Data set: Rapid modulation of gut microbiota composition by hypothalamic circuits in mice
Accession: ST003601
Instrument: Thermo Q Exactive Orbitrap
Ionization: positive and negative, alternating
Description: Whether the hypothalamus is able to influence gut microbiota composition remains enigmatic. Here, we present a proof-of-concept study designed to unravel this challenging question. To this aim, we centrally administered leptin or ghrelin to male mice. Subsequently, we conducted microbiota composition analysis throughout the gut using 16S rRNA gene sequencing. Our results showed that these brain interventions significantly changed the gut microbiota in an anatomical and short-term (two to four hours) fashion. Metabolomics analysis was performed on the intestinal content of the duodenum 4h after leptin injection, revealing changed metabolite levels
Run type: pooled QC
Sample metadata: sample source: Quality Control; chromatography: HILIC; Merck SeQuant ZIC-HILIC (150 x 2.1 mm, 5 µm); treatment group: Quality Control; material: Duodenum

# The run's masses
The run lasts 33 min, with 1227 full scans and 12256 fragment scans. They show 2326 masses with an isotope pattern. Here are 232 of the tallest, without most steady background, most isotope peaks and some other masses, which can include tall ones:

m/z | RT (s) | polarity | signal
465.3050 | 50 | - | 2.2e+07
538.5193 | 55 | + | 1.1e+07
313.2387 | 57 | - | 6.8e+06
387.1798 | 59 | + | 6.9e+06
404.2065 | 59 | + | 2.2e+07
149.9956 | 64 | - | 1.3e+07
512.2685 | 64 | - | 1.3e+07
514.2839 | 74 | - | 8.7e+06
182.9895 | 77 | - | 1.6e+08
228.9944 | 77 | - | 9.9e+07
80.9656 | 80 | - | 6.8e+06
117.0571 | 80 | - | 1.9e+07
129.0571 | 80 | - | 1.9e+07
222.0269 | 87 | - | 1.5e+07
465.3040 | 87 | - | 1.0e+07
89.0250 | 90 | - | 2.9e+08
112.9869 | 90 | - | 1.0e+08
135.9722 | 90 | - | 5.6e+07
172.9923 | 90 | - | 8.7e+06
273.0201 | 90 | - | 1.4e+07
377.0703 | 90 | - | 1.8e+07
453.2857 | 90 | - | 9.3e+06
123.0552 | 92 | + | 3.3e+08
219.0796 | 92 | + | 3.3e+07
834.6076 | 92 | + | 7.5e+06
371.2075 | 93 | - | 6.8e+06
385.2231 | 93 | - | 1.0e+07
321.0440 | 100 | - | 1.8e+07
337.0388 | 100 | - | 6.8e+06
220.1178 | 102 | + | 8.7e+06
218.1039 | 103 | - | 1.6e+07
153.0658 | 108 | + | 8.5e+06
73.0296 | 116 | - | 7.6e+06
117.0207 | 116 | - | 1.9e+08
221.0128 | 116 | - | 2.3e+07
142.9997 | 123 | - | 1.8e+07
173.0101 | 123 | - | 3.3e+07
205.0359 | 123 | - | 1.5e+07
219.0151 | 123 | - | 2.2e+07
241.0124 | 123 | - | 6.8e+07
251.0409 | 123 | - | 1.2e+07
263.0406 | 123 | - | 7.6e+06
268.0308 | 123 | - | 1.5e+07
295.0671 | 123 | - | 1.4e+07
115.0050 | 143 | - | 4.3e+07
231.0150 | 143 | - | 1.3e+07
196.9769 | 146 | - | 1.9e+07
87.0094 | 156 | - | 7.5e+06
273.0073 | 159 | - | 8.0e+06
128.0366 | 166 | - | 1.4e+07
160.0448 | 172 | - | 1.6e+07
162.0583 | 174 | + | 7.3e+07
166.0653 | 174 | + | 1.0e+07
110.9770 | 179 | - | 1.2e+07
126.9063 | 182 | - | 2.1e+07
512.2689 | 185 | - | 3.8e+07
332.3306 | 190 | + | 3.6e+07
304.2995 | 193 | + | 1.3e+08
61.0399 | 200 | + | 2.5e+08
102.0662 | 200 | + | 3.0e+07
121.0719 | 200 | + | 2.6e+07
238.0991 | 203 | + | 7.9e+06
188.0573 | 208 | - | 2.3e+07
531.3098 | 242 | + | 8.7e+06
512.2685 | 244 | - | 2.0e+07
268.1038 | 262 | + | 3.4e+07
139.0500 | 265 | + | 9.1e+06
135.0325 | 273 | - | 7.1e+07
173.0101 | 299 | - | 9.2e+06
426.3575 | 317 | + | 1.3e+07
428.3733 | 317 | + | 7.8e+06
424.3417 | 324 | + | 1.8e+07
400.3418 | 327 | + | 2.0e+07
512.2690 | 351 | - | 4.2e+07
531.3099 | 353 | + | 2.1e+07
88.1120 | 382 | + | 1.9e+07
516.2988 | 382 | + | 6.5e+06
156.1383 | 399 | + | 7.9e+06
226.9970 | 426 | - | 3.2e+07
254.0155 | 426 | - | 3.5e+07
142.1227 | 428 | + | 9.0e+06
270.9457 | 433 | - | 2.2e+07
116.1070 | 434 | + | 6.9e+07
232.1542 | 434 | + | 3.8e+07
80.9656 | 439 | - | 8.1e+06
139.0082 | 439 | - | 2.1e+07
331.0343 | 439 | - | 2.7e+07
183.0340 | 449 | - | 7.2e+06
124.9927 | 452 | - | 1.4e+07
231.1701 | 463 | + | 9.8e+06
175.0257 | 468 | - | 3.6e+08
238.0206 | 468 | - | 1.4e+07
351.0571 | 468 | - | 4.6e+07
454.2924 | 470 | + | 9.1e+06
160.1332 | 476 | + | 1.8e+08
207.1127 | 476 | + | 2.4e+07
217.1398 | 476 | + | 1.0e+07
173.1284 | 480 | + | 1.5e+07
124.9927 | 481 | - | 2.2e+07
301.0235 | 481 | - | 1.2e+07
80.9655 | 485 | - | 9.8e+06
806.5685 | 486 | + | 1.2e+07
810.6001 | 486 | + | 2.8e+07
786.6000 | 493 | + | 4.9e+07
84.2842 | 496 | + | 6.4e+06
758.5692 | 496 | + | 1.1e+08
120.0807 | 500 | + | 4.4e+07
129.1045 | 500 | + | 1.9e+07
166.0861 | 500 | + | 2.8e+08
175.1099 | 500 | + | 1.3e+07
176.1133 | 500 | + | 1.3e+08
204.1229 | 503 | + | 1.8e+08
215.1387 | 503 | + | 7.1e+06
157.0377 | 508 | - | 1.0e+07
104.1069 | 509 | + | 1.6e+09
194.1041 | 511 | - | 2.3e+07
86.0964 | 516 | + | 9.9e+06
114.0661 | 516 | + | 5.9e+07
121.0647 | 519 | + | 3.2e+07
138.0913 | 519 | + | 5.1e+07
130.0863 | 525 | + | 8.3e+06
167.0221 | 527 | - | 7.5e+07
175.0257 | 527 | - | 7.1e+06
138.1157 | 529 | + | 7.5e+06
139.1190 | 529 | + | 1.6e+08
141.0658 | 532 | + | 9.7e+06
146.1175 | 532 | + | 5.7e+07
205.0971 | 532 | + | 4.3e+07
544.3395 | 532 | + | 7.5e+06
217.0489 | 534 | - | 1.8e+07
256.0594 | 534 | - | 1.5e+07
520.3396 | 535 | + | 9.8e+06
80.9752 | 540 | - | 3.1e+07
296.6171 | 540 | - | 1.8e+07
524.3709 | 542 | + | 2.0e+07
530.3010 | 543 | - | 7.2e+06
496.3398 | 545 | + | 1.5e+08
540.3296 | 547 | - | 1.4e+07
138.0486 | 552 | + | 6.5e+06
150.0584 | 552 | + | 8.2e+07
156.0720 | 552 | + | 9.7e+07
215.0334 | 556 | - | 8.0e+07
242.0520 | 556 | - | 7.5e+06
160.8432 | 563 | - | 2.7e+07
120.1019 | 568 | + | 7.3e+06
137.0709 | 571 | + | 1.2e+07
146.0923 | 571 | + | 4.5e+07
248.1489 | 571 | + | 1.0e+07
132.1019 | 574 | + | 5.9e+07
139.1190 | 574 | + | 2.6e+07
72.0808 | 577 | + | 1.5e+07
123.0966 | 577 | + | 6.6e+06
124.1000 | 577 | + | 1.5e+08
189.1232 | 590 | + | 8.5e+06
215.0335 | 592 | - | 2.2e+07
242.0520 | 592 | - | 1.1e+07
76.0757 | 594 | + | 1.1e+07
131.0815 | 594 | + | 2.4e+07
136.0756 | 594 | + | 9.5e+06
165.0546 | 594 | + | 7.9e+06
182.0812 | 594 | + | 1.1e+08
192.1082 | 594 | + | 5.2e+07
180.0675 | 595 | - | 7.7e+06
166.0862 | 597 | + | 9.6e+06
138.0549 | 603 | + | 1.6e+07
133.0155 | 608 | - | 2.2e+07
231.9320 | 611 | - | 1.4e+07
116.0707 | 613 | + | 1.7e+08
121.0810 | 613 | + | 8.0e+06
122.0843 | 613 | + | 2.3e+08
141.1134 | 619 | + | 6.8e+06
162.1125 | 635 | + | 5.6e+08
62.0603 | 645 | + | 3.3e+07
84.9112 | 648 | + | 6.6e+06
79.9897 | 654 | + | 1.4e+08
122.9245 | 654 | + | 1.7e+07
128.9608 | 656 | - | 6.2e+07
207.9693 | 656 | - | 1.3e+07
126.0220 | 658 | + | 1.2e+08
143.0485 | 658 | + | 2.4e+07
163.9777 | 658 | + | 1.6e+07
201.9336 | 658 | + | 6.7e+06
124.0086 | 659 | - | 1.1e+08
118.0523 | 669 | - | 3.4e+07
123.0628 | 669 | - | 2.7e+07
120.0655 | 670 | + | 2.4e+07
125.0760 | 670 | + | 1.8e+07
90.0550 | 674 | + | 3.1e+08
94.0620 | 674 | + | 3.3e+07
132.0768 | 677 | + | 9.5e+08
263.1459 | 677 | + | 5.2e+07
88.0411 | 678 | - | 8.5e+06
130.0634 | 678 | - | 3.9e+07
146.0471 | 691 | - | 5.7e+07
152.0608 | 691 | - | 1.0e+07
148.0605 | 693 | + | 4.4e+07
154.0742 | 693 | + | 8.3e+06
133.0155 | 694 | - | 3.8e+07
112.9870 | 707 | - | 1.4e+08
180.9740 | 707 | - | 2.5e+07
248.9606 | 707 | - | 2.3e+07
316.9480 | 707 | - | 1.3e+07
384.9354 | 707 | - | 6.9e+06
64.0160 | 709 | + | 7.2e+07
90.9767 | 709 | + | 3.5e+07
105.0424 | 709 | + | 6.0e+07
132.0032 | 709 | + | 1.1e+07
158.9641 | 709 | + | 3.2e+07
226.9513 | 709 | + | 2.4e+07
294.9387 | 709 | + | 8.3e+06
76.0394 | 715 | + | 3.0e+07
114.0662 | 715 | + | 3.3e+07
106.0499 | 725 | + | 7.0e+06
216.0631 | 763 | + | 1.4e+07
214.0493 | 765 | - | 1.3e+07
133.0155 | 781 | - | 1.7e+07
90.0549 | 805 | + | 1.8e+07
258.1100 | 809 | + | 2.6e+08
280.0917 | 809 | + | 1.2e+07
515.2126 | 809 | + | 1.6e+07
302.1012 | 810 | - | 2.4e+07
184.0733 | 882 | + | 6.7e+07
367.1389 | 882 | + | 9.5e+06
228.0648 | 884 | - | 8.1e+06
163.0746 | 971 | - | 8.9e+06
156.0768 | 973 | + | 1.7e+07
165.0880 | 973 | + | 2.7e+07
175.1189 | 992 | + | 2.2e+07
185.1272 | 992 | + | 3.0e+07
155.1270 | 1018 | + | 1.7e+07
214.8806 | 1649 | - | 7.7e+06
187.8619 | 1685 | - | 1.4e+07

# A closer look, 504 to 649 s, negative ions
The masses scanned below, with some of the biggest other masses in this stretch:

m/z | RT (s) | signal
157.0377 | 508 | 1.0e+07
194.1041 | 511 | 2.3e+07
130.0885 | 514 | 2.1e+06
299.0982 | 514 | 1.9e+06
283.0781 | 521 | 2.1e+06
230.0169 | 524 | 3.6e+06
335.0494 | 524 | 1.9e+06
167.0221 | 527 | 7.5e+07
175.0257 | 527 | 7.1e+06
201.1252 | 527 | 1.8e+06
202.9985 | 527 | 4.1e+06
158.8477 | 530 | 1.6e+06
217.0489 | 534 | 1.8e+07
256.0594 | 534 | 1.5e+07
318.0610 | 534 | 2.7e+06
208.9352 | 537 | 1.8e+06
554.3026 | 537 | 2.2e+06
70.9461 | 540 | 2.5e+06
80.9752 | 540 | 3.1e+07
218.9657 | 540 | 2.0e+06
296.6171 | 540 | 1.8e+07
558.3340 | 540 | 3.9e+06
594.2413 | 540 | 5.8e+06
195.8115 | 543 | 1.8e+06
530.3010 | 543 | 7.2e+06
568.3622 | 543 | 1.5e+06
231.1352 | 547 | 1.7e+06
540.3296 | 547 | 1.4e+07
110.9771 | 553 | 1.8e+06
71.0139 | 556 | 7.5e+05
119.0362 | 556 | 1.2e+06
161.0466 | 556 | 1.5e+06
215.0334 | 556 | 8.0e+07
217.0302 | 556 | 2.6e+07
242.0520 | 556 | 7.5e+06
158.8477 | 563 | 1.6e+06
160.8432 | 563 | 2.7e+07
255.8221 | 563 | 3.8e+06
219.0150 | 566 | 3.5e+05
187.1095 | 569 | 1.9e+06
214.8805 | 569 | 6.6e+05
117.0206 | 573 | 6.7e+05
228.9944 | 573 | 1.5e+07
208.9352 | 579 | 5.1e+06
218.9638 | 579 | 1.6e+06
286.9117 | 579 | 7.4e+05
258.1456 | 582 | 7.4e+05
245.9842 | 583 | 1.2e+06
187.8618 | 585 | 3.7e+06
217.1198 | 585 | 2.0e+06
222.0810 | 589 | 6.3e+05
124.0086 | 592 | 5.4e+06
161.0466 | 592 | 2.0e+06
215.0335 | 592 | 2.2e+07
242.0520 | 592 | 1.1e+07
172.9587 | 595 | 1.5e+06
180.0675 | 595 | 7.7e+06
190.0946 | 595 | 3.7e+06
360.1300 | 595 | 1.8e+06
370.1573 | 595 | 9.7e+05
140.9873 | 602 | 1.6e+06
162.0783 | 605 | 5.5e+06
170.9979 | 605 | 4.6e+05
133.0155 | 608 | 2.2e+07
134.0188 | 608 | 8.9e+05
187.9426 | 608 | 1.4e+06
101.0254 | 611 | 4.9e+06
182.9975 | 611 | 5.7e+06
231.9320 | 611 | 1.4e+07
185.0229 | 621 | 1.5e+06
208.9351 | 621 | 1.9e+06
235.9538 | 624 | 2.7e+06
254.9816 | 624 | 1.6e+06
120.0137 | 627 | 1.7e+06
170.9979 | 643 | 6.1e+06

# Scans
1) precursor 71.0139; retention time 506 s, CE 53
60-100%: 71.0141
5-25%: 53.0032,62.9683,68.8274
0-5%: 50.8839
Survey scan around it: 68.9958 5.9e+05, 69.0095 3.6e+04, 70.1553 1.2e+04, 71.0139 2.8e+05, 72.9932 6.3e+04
Likely formula C3H4O2 ([M-H]-, ion C3H3O2-).

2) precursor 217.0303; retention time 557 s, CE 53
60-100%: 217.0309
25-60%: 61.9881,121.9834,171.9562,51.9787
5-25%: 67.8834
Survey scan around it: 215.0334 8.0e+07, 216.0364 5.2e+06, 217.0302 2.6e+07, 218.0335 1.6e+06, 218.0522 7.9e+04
Likely inorganic or metal-containing ion. Confidence 0.65.

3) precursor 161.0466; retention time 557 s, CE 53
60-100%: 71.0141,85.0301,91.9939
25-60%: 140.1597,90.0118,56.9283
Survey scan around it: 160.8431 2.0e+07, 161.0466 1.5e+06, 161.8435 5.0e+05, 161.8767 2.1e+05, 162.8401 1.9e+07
Ion formula probably C6H9O5-. Confidence 0.72. The spectrum may be mixed.
Assigned peaks: 71.0141 C3H3O2- (C3H6O3 lost) | 85.0301 C4H5O2- (C2H4O3 lost)

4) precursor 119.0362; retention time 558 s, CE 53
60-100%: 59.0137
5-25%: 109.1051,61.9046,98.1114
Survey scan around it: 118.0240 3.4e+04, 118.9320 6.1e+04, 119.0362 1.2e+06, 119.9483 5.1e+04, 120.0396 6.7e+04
Ion formula probably C5H3N4-. Much of the strong signal is not assigned to this ion.

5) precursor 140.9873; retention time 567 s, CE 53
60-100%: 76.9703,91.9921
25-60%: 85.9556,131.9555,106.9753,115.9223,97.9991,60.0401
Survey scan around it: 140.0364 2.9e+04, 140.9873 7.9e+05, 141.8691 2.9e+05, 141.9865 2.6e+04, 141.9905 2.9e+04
Likely inorganic or metal-containing ion. Confidence 0.65.

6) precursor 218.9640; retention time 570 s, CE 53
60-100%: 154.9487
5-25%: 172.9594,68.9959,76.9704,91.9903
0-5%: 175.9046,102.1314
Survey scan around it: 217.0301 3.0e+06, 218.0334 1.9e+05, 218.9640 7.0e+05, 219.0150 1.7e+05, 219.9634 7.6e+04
Ion formula probably C3H7O7S2-. Confidence 0.79.
Assigned peaks: 76.9704 CHO2S- (C2H6O5S lost) | 154.9487 C2H3O4S2- (CH2O2 + H2O lost) | 172.9594 C2H5O5S2- (CH2O2 lost)

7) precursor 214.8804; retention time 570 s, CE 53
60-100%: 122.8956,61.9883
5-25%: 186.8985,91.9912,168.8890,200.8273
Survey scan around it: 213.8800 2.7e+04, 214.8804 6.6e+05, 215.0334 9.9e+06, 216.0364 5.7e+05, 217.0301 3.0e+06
Likely inorganic or metal-containing ion. This scan alone may not settle the call. Confidence 0.78. The spectrum may be mixed.

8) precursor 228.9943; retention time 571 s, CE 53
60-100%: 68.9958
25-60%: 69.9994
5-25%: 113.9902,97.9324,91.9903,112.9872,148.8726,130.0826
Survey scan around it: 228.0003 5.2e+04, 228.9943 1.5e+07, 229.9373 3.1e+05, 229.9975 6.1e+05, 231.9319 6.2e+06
Ion formula probably C4H3F6O4-. This scan alone may not settle the call. Confidence 0.83.
Assigned peaks: 68.9958 CF3- (C3H3F3O4 lost)

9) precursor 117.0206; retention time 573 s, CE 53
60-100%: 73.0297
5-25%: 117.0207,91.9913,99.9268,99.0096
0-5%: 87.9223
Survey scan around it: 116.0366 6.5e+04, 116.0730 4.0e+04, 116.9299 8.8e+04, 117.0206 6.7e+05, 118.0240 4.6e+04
The ion is C5HN4-. Another ion of the same compound would help confirm this.

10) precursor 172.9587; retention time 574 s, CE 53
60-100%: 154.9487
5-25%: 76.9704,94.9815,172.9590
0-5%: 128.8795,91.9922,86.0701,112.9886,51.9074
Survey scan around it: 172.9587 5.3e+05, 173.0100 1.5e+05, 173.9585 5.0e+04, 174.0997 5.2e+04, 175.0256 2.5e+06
Likely inorganic or metal-containing ion. Confidence 0.80.

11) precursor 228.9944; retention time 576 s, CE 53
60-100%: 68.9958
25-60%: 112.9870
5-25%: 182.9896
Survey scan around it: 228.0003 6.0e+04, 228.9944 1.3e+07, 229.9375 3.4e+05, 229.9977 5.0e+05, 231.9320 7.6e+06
Ion formula probably C4H3F6O4-. Confidence 0.84.
Assigned peaks: 68.9958 CF3- (C3H3F3O4 lost) | 182.9896 C3HF6O2- (CH2O2 lost)

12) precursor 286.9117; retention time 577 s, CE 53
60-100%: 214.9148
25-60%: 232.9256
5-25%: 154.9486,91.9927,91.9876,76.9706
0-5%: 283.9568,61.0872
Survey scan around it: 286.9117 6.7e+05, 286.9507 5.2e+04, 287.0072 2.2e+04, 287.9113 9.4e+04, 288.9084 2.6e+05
Likely inorganic or metal-containing ion. Confidence 0.80.

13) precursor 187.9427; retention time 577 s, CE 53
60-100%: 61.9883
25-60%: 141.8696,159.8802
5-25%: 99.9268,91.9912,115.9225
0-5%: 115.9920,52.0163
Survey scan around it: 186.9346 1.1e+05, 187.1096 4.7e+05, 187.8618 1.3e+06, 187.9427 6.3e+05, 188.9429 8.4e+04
Likely inorganic or metal-containing ion. Confidence 0.80. The spectrum may be mixed.

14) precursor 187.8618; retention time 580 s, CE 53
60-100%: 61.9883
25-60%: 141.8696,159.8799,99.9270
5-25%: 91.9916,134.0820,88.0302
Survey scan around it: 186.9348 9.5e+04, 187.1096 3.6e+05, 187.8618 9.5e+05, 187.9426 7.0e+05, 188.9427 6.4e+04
Likely inorganic or metal-containing ion. Confidence 0.80.

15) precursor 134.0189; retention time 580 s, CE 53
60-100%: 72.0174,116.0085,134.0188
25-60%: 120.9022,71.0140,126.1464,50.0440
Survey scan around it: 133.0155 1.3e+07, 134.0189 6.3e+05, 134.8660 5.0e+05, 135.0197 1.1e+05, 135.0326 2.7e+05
Ion formula probably C5HN4O-. The selected precursor is its M+1 isotope peak.

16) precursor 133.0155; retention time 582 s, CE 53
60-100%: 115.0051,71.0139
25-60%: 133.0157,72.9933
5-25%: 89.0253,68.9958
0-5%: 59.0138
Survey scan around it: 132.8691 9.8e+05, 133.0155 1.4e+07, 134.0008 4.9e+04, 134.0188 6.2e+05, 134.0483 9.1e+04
Ion formula probably C5HN4O-. This scan alone may not settle the call.

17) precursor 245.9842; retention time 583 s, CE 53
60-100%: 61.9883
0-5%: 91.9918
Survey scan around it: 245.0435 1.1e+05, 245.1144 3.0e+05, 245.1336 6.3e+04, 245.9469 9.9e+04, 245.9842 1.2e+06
Candidate ion formulas, none certain: C4H9NO7PS- 0.22.

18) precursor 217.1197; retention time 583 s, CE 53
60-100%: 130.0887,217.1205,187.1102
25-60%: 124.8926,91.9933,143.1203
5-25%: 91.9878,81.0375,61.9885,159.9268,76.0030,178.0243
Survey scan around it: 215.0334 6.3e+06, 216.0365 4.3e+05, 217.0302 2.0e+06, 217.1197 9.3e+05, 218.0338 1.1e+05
The ion is C9H17N2O4-. This scan alone may not settle the call. The spectrum may be mixed.

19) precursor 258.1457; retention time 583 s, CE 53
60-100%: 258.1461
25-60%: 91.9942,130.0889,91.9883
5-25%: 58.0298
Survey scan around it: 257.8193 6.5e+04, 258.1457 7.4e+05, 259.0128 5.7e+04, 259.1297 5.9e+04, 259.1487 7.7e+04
Likely inorganic or metal-containing ion. This scan alone may not settle the call. Confidence 0.78.

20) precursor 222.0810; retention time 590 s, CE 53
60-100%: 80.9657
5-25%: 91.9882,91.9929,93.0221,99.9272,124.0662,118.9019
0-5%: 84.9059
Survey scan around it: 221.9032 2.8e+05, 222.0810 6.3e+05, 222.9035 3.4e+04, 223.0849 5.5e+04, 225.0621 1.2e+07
Candidate ion formulas, none certain: C8H16NO4S- 0.34.

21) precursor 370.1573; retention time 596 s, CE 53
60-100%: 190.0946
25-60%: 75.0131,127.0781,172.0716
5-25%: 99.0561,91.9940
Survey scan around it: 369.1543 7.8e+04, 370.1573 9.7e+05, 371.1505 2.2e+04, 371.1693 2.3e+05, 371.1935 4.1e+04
Mass differences fit C6H12O6 to 190.0946.

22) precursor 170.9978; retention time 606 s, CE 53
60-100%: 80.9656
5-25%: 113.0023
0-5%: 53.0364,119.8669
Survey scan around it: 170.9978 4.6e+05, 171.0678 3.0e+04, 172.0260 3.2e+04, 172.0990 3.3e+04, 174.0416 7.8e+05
Likely inorganic or metal-containing ion. Confidence 0.65.

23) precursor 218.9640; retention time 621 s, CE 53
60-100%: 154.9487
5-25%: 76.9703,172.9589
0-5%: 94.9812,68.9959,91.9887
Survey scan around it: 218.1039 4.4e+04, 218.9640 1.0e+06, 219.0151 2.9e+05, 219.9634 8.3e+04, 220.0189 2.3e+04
Ion formula probably C3H7O7S2-. Confidence 0.79.
Assigned peaks: 76.9703 CHO2S- (C2H6O5S lost) | 94.9812 CH3O3S- (C2H4O4S lost) | 154.9487 C2H3O4S2- (CH2O2 + H2O lost) | 172.9589 C2H5O5S2- (CH2O2 lost)

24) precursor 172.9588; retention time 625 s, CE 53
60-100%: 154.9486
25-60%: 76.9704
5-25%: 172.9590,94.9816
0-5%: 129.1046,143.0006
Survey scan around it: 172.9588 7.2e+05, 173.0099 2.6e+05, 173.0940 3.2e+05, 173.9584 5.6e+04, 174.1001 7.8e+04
Likely inorganic or metal-containing ion. Confidence 0.80.

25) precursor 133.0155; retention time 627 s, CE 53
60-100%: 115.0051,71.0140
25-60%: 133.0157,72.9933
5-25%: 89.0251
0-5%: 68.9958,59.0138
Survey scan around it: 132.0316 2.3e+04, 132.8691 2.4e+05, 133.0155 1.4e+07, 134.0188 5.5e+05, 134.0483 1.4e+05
Ion formula probably C5HN4O-. This scan alone may not settle the call.

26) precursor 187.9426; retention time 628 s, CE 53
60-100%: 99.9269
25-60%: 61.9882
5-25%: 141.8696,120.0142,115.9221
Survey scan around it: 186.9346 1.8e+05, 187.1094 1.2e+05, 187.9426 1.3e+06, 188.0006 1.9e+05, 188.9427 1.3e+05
Likely inorganic or metal-containing ion. Confidence 0.80.

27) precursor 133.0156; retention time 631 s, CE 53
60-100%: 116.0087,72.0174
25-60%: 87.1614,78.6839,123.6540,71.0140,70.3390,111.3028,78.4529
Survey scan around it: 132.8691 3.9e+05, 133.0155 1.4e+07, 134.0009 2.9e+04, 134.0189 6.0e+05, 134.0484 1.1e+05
Ion formula probably C5HN4O-. This scan alone may not settle the call. Much of the strong signal is not assigned to this ion.

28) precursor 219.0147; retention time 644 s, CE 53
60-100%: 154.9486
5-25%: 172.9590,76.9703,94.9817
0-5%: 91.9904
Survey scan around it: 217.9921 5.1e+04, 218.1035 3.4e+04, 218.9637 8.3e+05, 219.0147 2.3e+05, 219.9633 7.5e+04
Likely inorganic or metal-containing ion. Confidence 0.80. The spectrum may be mixed.

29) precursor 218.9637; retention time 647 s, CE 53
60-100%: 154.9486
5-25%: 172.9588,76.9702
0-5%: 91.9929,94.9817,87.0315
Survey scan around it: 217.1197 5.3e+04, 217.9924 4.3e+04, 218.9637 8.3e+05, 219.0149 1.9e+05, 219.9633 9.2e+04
Ion formula probably C3H7O7S2-. Confidence 0.79.
Assigned peaks: 76.9702 CHO2S- (C2H6O5S lost) | 154.9486 C2H3O4S2- (CH2O2 + H2O lost) | 172.9588 C2H5O5S2- (CH2O2 lost)

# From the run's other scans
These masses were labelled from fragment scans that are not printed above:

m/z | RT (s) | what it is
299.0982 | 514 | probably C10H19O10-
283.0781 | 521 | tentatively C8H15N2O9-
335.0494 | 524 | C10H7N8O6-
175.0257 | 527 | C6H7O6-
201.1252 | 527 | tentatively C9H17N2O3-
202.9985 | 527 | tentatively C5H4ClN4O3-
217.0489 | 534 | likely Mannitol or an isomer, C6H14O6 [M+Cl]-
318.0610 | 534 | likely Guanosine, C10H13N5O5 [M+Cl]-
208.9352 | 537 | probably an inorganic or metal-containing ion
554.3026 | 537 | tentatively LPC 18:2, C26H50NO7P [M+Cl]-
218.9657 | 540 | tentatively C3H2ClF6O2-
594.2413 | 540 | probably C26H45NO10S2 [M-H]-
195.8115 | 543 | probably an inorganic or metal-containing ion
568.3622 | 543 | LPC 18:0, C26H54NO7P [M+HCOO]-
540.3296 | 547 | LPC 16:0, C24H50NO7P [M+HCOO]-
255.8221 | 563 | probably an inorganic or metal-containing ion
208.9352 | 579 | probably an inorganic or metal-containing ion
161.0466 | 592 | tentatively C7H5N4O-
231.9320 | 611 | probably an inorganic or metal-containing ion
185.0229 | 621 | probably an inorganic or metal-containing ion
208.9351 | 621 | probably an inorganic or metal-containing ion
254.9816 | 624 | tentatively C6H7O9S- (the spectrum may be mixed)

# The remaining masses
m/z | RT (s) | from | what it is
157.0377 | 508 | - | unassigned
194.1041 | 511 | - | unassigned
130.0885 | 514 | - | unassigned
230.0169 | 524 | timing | probably [M+NO3]- of the molecule that gives 202.9985 (tentatively C5H4N4O3)
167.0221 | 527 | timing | probably [M-H]- of the molecule that gives 202.9985 (tentatively C5H4N4O3)
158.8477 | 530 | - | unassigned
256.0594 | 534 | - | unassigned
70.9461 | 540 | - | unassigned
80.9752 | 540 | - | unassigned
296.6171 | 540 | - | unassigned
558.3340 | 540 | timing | probably [M+Cl]- of the molecule that gives 568.3622 (LPC 18:0)
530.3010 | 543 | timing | probably [M+Cl]- of the molecule that gives 540.3296 (LPC 16:0)
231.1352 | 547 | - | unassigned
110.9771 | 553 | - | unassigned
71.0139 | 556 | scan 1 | probably C3H4O2 [M-H]-
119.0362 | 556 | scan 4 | tentatively C5H3N4- (the spectrum may be mixed)
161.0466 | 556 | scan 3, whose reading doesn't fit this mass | unassigned
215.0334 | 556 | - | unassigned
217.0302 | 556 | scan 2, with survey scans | probably an isotope peak of 215.0334
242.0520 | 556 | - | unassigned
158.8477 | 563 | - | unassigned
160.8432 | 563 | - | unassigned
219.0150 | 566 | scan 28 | probably an inorganic or metal-containing ion
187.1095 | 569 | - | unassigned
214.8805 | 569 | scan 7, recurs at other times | probably an inorganic or metal-containing ion (perhaps background, or a peak's tail)
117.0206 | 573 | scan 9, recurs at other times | probably C5HN4- (perhaps background, or a peak's tail)
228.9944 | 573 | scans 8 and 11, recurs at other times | tentatively C4H3F6O4- (perhaps background, or a peak's tail)
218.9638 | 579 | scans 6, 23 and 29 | tentatively C3H7O7S2-
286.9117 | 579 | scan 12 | probably an inorganic or metal-containing ion
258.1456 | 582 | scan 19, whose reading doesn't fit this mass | unassigned
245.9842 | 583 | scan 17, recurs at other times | unassigned (perhaps background, or a peak's tail)
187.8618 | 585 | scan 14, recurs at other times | probably an inorganic or metal-containing ion (perhaps background, or a peak's tail)
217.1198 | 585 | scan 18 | probably C9H17N2O4- (the spectrum may be mixed)
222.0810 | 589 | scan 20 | unassigned
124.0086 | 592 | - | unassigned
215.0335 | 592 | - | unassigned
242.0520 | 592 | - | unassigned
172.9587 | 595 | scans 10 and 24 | probably an inorganic or metal-containing ion
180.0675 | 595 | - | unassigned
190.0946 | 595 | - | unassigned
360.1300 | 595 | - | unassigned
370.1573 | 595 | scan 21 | unassigned
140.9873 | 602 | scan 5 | probably an inorganic or metal-containing ion
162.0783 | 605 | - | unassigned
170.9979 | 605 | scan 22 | probably an inorganic or metal-containing ion
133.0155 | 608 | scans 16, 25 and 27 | tentatively C5HN4O-
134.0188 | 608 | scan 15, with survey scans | probably an isotope peak of 133.0155
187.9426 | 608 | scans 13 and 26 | probably an inorganic or metal-containing ion
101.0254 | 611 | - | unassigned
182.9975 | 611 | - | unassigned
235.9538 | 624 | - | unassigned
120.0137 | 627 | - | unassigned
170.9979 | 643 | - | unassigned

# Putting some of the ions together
- At 527 s, 3 masses probably come from one molecule, C5H4N4O3: 202.9985 [M+Cl]-, 167.0221 [M-H]- and 230.0169 [M+NO3]-.
- At 543 s, 2 masses probably come from one molecule, LPC 18:0 (C26H54NO7P): 568.3622 [M+HCOO]- and 558.3340 [M+Cl]-.
- At 547 s, 2 masses probably come from one molecule, LPC 16:0 (C24H50NO7P): 540.3296 [M+HCOO]- and 530.3010 [M+Cl]-.